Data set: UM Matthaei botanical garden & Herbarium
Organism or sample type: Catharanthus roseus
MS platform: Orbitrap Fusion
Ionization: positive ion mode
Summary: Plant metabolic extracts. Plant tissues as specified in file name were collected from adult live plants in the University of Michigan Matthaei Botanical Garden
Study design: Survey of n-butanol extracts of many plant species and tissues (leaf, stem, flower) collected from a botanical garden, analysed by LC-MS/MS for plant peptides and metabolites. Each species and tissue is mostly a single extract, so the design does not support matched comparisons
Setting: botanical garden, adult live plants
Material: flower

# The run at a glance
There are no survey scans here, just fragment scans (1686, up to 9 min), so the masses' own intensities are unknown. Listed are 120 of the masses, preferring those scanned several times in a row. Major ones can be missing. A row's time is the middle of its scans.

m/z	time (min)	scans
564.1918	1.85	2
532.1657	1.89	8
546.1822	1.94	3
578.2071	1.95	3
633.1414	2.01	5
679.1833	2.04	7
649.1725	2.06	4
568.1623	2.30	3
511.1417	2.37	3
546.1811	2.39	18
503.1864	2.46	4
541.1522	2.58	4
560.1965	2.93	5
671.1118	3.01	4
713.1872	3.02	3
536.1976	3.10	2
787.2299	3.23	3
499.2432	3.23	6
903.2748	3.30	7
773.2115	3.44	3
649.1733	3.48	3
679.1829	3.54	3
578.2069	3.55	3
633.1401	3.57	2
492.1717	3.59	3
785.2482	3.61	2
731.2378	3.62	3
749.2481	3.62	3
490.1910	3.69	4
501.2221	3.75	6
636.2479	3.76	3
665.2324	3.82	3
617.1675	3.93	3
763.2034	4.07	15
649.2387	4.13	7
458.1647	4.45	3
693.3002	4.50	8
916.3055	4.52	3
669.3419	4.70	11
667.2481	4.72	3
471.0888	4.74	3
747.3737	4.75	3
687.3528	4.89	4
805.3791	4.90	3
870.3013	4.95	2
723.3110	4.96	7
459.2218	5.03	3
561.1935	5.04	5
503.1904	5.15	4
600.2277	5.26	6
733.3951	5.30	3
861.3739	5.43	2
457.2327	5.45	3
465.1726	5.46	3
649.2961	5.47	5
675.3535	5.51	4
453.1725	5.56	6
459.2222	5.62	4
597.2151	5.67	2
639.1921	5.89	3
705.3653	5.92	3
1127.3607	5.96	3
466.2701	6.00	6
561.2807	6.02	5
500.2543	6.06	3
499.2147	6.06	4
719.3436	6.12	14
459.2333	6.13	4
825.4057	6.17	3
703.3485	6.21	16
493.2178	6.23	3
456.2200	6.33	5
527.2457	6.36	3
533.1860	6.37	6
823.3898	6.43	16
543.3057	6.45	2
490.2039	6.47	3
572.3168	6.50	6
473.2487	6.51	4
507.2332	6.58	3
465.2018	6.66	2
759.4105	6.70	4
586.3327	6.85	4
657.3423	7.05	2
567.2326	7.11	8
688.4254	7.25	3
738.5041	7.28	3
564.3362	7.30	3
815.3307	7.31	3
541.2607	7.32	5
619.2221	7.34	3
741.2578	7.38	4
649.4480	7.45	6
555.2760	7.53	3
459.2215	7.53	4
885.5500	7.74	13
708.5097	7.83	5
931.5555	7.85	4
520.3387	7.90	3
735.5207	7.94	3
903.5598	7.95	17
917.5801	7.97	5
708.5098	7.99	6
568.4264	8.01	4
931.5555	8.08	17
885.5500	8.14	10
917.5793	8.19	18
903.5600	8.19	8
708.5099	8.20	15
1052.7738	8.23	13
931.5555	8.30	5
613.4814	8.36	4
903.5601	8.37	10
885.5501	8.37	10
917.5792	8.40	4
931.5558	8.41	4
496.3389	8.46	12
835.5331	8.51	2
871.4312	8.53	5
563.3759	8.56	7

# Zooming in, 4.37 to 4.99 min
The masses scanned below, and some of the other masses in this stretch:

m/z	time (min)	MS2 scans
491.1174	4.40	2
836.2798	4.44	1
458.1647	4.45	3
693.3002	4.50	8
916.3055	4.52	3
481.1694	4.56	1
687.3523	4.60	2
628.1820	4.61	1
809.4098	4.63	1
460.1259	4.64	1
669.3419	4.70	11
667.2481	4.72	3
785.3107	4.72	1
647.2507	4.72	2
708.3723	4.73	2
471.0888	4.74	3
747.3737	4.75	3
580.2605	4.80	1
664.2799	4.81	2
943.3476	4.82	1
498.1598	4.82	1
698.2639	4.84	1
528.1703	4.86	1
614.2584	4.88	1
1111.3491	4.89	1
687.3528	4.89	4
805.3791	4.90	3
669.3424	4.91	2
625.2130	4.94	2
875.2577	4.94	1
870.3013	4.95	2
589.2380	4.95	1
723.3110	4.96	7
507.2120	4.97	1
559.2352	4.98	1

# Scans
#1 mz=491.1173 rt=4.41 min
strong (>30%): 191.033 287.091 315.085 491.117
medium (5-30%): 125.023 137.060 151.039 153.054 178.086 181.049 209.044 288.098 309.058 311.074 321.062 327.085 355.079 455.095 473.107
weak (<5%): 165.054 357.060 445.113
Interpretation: Composition C23H23O12+; not identified further. Estimated probability 0.98.

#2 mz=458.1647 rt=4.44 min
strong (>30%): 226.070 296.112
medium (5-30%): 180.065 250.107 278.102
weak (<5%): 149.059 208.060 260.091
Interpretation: Mass differences fit C6H10O5 to 296.112. C20H28NO11+; most likely C20H27NO11 as [M+H]+. No structure assigned. Estimated probability 0.81. Likely class: Carboxylic acids and derivatives.
Structure candidates for C20H27NO11 [M+H]+, most likely first:
- C=CC1C(OC2OC(CO)C(O)C(O)C2O)OC=C2C(=O)N3C(C(=O)O)CC(O)C3CC21 (in silico), p=13%
- C=CC1C(OC2OC(CO)C(O)C(O)C2O)OC=C2C(=O)N3C(CC(O)C3C(=O)O)CC21 (in silico), p=4%
- something else, p=83%

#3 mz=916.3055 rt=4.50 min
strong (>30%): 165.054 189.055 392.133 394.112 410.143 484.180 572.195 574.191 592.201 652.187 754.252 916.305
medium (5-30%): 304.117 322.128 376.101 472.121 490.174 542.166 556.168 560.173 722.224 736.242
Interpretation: C40H54NO23+; most likely C40H53NO23 as [M+H]+. No structure assigned. Estimated probability 0.93. Likely class: Prenol lipids.

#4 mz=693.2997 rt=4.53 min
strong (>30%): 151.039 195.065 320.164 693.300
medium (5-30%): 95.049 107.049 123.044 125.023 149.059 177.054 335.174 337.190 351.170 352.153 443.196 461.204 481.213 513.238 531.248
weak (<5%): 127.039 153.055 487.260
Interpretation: Mass differences fit C6H10O5 to 531.248, C6H12O6 to 513.238. Low-mass fragments fit 125.023 C6H5O3+, 123.044 C7H7O2+, 107.049 C7H7O+, 95.049 C6H7O+. Formula: undetermined. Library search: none.

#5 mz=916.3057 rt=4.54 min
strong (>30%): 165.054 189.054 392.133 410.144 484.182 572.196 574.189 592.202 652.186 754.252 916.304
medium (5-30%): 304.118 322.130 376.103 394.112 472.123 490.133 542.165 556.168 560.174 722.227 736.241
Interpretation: C40H54NO23+; most likely C40H53NO23 as [M+H]+. No structure assigned. Estimated probability 0.93. Likely class: Prenol lipids.

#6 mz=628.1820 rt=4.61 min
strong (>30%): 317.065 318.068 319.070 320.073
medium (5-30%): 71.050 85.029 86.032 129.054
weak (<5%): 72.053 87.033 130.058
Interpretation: Low-mass fragments fit 85.029 C4H5O2+, 71.050 C4H7O+. Formula: undetermined. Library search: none.

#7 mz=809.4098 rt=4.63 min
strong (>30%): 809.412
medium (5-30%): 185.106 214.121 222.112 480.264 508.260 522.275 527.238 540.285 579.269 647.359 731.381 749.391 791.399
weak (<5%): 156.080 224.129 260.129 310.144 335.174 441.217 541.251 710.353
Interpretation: Mass differences fit H2O to 791.399, C2H4O2 to 749.391, C6H10O5 to 647.359. C46H57N4O9+; most likely C46H56N4O9 as [M+H]+. No structure assigned. Estimated probability 0.97.
Structure candidates for C46H56N4O9 [M+H]+, most likely first:
- CCC1(O)CN2CCc3c([nH]c4ccccc34)C1C(C=C(C(=O)OC)c1cc3c(cc1OC)N(C)C1C(O)(C(=O)OC)C(OC(C)=O)C4(CC)C=CCN5CCC31C54)C2, p=11%
- Leurosine, CCC12CN3CCc4c([nH]c5ccccc45)C(C(=O)OC)(c4cc5c(cc4OC)N(C)C4C(O)(C(=O)OC)C(OC(C)=O)C6(CC)C=CCN7CCC54C76)CC(C3)C1O2, p=5%
- CCC1(O)CN2CCC34C(=Nc5ccccc53)C(C(=O)OC)(c3cc5c(cc3OC)N(C)C3C(O)(C(=O)OC)C(OC(C)=O)C6(CC)C=CCN7CCC53C76)CC(C2)C14, p=4%
- something else, p=80%

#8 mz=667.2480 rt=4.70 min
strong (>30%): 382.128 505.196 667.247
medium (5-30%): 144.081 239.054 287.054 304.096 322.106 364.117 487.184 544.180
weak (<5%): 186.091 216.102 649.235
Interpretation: Mass differences fit C6H10O5 to 505.196. Best ion formula, uncertain: C34H39N2O12+. Estimated probability 0.68.

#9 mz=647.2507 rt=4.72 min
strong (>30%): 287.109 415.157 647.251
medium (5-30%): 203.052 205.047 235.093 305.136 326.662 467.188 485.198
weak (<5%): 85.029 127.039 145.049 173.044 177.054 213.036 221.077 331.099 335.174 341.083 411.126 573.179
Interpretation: Mass differences fit C6H10O5 to 485.198, C6H12O6 to 467.188. Low-mass fragments fit 85.029 C4H5O2+. Ranked ion formulas (unconfirmed): C27H44NaO16+, score 0.08. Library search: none.

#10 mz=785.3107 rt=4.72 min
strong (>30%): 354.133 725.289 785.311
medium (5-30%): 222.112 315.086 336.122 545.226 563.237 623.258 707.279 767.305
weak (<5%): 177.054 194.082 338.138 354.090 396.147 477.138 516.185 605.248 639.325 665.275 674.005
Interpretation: Mass differences fit C2H4O2 to 725.289, C6H10O5 to 623.258. Formula: undetermined. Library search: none.

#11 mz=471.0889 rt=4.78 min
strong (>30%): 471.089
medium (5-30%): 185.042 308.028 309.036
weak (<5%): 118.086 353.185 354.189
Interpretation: Mass differences fit C6H10O5 to 309.036. [M+Na]+ of C21H20O11; probably Kaempferol-3-O-glucoside, O=c1c(OC2OC(CO)C(O)C(O)C2O)c(-c2ccc(O)cc2)oc2cc(O)cc(O)c12 or a near isomer. Estimated probability 0.81. Likely class: Flavonoids.

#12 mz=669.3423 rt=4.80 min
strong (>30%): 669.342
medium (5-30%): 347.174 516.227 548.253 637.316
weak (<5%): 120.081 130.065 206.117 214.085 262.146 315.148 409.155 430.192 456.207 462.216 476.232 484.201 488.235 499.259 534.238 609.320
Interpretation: Mass differences fit CH4O to 637.316. C42H45N4O4+; most likely C42H44N4O4 as [M+H]+. No structure assigned. Estimated probability 0.72.
Structure candidates for C42H44N4O4 [M+H]+, most likely first:
- CCC12C=CCN3CCC4(C(=C(C(=O)OC)C1)Nc1ccc(C5CC67c8ccccc8NC68C=CC6(C=CCN5C67)CC8C(=O)OC)cc14)C32 (in silico), p=16%
- something else, p=84%

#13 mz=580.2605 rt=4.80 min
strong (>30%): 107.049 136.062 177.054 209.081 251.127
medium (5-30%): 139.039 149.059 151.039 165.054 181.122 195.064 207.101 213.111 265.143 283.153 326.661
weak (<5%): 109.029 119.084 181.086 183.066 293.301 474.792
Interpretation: Low-mass fragments fit 139.039 C7H7O3+, 136.062 C5H6N5+, 107.049 C7H7O+. Formula: undetermined. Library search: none.

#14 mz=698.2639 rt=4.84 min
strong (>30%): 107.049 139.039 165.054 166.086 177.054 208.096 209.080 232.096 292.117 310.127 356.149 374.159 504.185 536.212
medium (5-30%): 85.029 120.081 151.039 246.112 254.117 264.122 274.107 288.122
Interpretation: Mass differences fit C6H10O5 to 536.212, C12H20O10 to 374.159. C32H44NO16+; most likely C32H43NO16 as [M+H]+. No structure assigned. Estimated probability 0.79.

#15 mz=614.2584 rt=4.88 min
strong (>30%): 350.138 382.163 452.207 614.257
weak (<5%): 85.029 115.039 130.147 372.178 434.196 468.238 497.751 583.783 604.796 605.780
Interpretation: Mass differences fit C6H10O5 to 452.207. Low-mass fragments fit 115.039 C5H7O3+, 85.029 C4H5O2+. Ranked ion formulas (unconfirmed): C32H40NO11+, score 0.33. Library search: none.

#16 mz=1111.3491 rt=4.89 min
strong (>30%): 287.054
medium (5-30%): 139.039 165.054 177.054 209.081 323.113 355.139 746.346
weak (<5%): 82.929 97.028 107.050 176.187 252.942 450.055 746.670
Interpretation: [M+Na]+ of C48H64O28; a weak lead is CC=C1C(OC2OC(CO)C(O)C(O)C2O)OC=C(C(=O)OC)C1CC(=O)OCCc1ccc(OOC2OC(COC(=O)CC3C(C(=O)OC)=COC(OC4OC(CO)C(O)C(O)C4O)C3=CC)C(O)C(O)C2O)cc1 or something close to it. Estimated probability 0.50. Likely class: Saccharolipids. Another ion of the same compound would help confirm this.

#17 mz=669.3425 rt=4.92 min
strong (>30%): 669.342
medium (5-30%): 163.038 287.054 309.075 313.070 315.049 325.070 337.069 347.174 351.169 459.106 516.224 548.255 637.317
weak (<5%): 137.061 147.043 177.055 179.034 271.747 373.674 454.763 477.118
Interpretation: Mass differences fit CH4O to 637.317. Best ion formula, uncertain: C42H45N4O4+. This scan alone may not settle the call. Estimated probability 0.72.
Structure candidates for C42H44N4O4 [M+H]+, most likely first:
- CCC12C=CCN3CCC4(C(=C(C(=O)OC)C1)Nc1ccc(C5CC67c8ccccc8NC68C=CC6(C=CCN5C67)CC8C(=O)OC)cc14)C32 (in silico), p=10%
- something else, p=90%

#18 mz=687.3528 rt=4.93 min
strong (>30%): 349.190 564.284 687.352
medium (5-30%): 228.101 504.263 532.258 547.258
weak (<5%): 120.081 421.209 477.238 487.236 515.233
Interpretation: [M+H]+ of C42H46N4O5; a weak lead is CCC12CC(C(=O)OC)=C3Nc4ccccc4C34CCN(C(c3ccc5c(c3)C36CCN7CC=CC8(CCC3(N5)C(C(=O)OC)C8)C76)C3OC31)C42 or something close to it. Estimated probability 0.51.

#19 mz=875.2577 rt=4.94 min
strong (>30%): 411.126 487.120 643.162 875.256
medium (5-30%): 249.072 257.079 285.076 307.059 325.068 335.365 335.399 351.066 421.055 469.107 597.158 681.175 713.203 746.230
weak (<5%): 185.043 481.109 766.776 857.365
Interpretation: Mass differences fit C6H10O5 to 713.203. Best ion formula, uncertain: C39H48NaO21+. Estimated probability 0.57.

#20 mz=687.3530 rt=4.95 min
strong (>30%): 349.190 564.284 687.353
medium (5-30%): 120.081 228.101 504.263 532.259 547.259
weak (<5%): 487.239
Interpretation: [M+H]+ of C42H46N4O5; a weak lead is CCC12CC(C(=O)OC)=C3Nc4ccccc4C34CCN(C(c3ccc5c(c3)C36CCN7CC=CC8(CCC3(N5)C(C(=O)OC)C8)C76)C3OC31)C42 or something close to it. Estimated probability 0.51.

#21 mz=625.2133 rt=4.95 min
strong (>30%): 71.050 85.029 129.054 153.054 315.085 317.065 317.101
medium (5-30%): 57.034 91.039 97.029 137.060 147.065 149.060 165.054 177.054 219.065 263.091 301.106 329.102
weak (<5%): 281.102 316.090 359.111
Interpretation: C29H37O15+; most likely C29H36O15 as [M+H]+. No structure assigned. Estimated probability 0.97.

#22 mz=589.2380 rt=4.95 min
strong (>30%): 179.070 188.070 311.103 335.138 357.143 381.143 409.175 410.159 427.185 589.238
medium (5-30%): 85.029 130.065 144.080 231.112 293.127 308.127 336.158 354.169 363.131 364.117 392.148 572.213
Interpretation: Mass differences fit NH3 to 572.213, C6H10O5 to 427.185, C6H12O6 to 409.175. Low-mass fragments fit 144.080 C10H10N+, 130.065 C9H8N+, 85.029 C4H5O2+. Ranked ion formulas (unconfirmed): C29H37N2O11+, score 0.31; C21H41N4O13S+, score 0.12. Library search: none.

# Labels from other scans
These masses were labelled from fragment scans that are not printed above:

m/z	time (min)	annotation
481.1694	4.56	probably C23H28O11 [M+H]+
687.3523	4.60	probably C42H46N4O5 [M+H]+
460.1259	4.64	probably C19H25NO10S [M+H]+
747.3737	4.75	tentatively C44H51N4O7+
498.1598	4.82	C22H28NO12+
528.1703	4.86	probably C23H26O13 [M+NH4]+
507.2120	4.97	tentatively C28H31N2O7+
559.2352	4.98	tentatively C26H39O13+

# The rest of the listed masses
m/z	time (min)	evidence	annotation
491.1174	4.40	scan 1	C23H23O12+
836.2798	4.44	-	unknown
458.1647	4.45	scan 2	probably C20H27NO11 [M+H]+
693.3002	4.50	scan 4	unknown
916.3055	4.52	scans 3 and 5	probably C40H53NO23 [M+H]+
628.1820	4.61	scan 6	unknown
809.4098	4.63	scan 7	probably C46H56N4O9 [M+H]+
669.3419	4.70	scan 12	probably C42H44N4O4 [M+H]+
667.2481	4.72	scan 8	tentatively C34H39N2O12+
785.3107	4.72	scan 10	unknown
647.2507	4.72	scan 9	unknown
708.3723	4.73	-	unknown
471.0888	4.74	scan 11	likely Kaempferol-3-O-glucoside or an isomer, C21H20O11 [M+Na]+
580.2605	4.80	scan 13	unknown
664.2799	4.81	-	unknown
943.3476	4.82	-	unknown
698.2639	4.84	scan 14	probably C32H43NO16 [M+H]+
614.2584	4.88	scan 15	unknown
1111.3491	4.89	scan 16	tentatively CC=C1C(OC2OC(CO)C(O)C(O)C2O)OC=C(C(=O)OC)C1CC(=O)OCCc1ccc(OOC2OC(COC(=O)CC3C(C(=O)OC)=COC(OC4OC(CO)C(O)C(O)C4O)C3=CC)C(O)C(O)C2O)cc1 or an isomer, C48H64O28 [M+Na]+
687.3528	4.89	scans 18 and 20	tentatively CCC12CC(C(=O)OC)=C3Nc4ccccc4C34CCN(C(c3ccc5c(c3)C36CCN7CC=CC8(CCC3(N5)C(C(=O)OC)C8)C76)C3OC31)C42 or an isomer, C42H46N4O5 [M+H]+
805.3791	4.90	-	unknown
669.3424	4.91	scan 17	tentatively C42H45N4O4+
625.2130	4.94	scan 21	probably C29H36O15 [M+H]+
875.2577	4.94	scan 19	tentatively C39H48NaO21+
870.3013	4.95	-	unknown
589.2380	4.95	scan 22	unknown
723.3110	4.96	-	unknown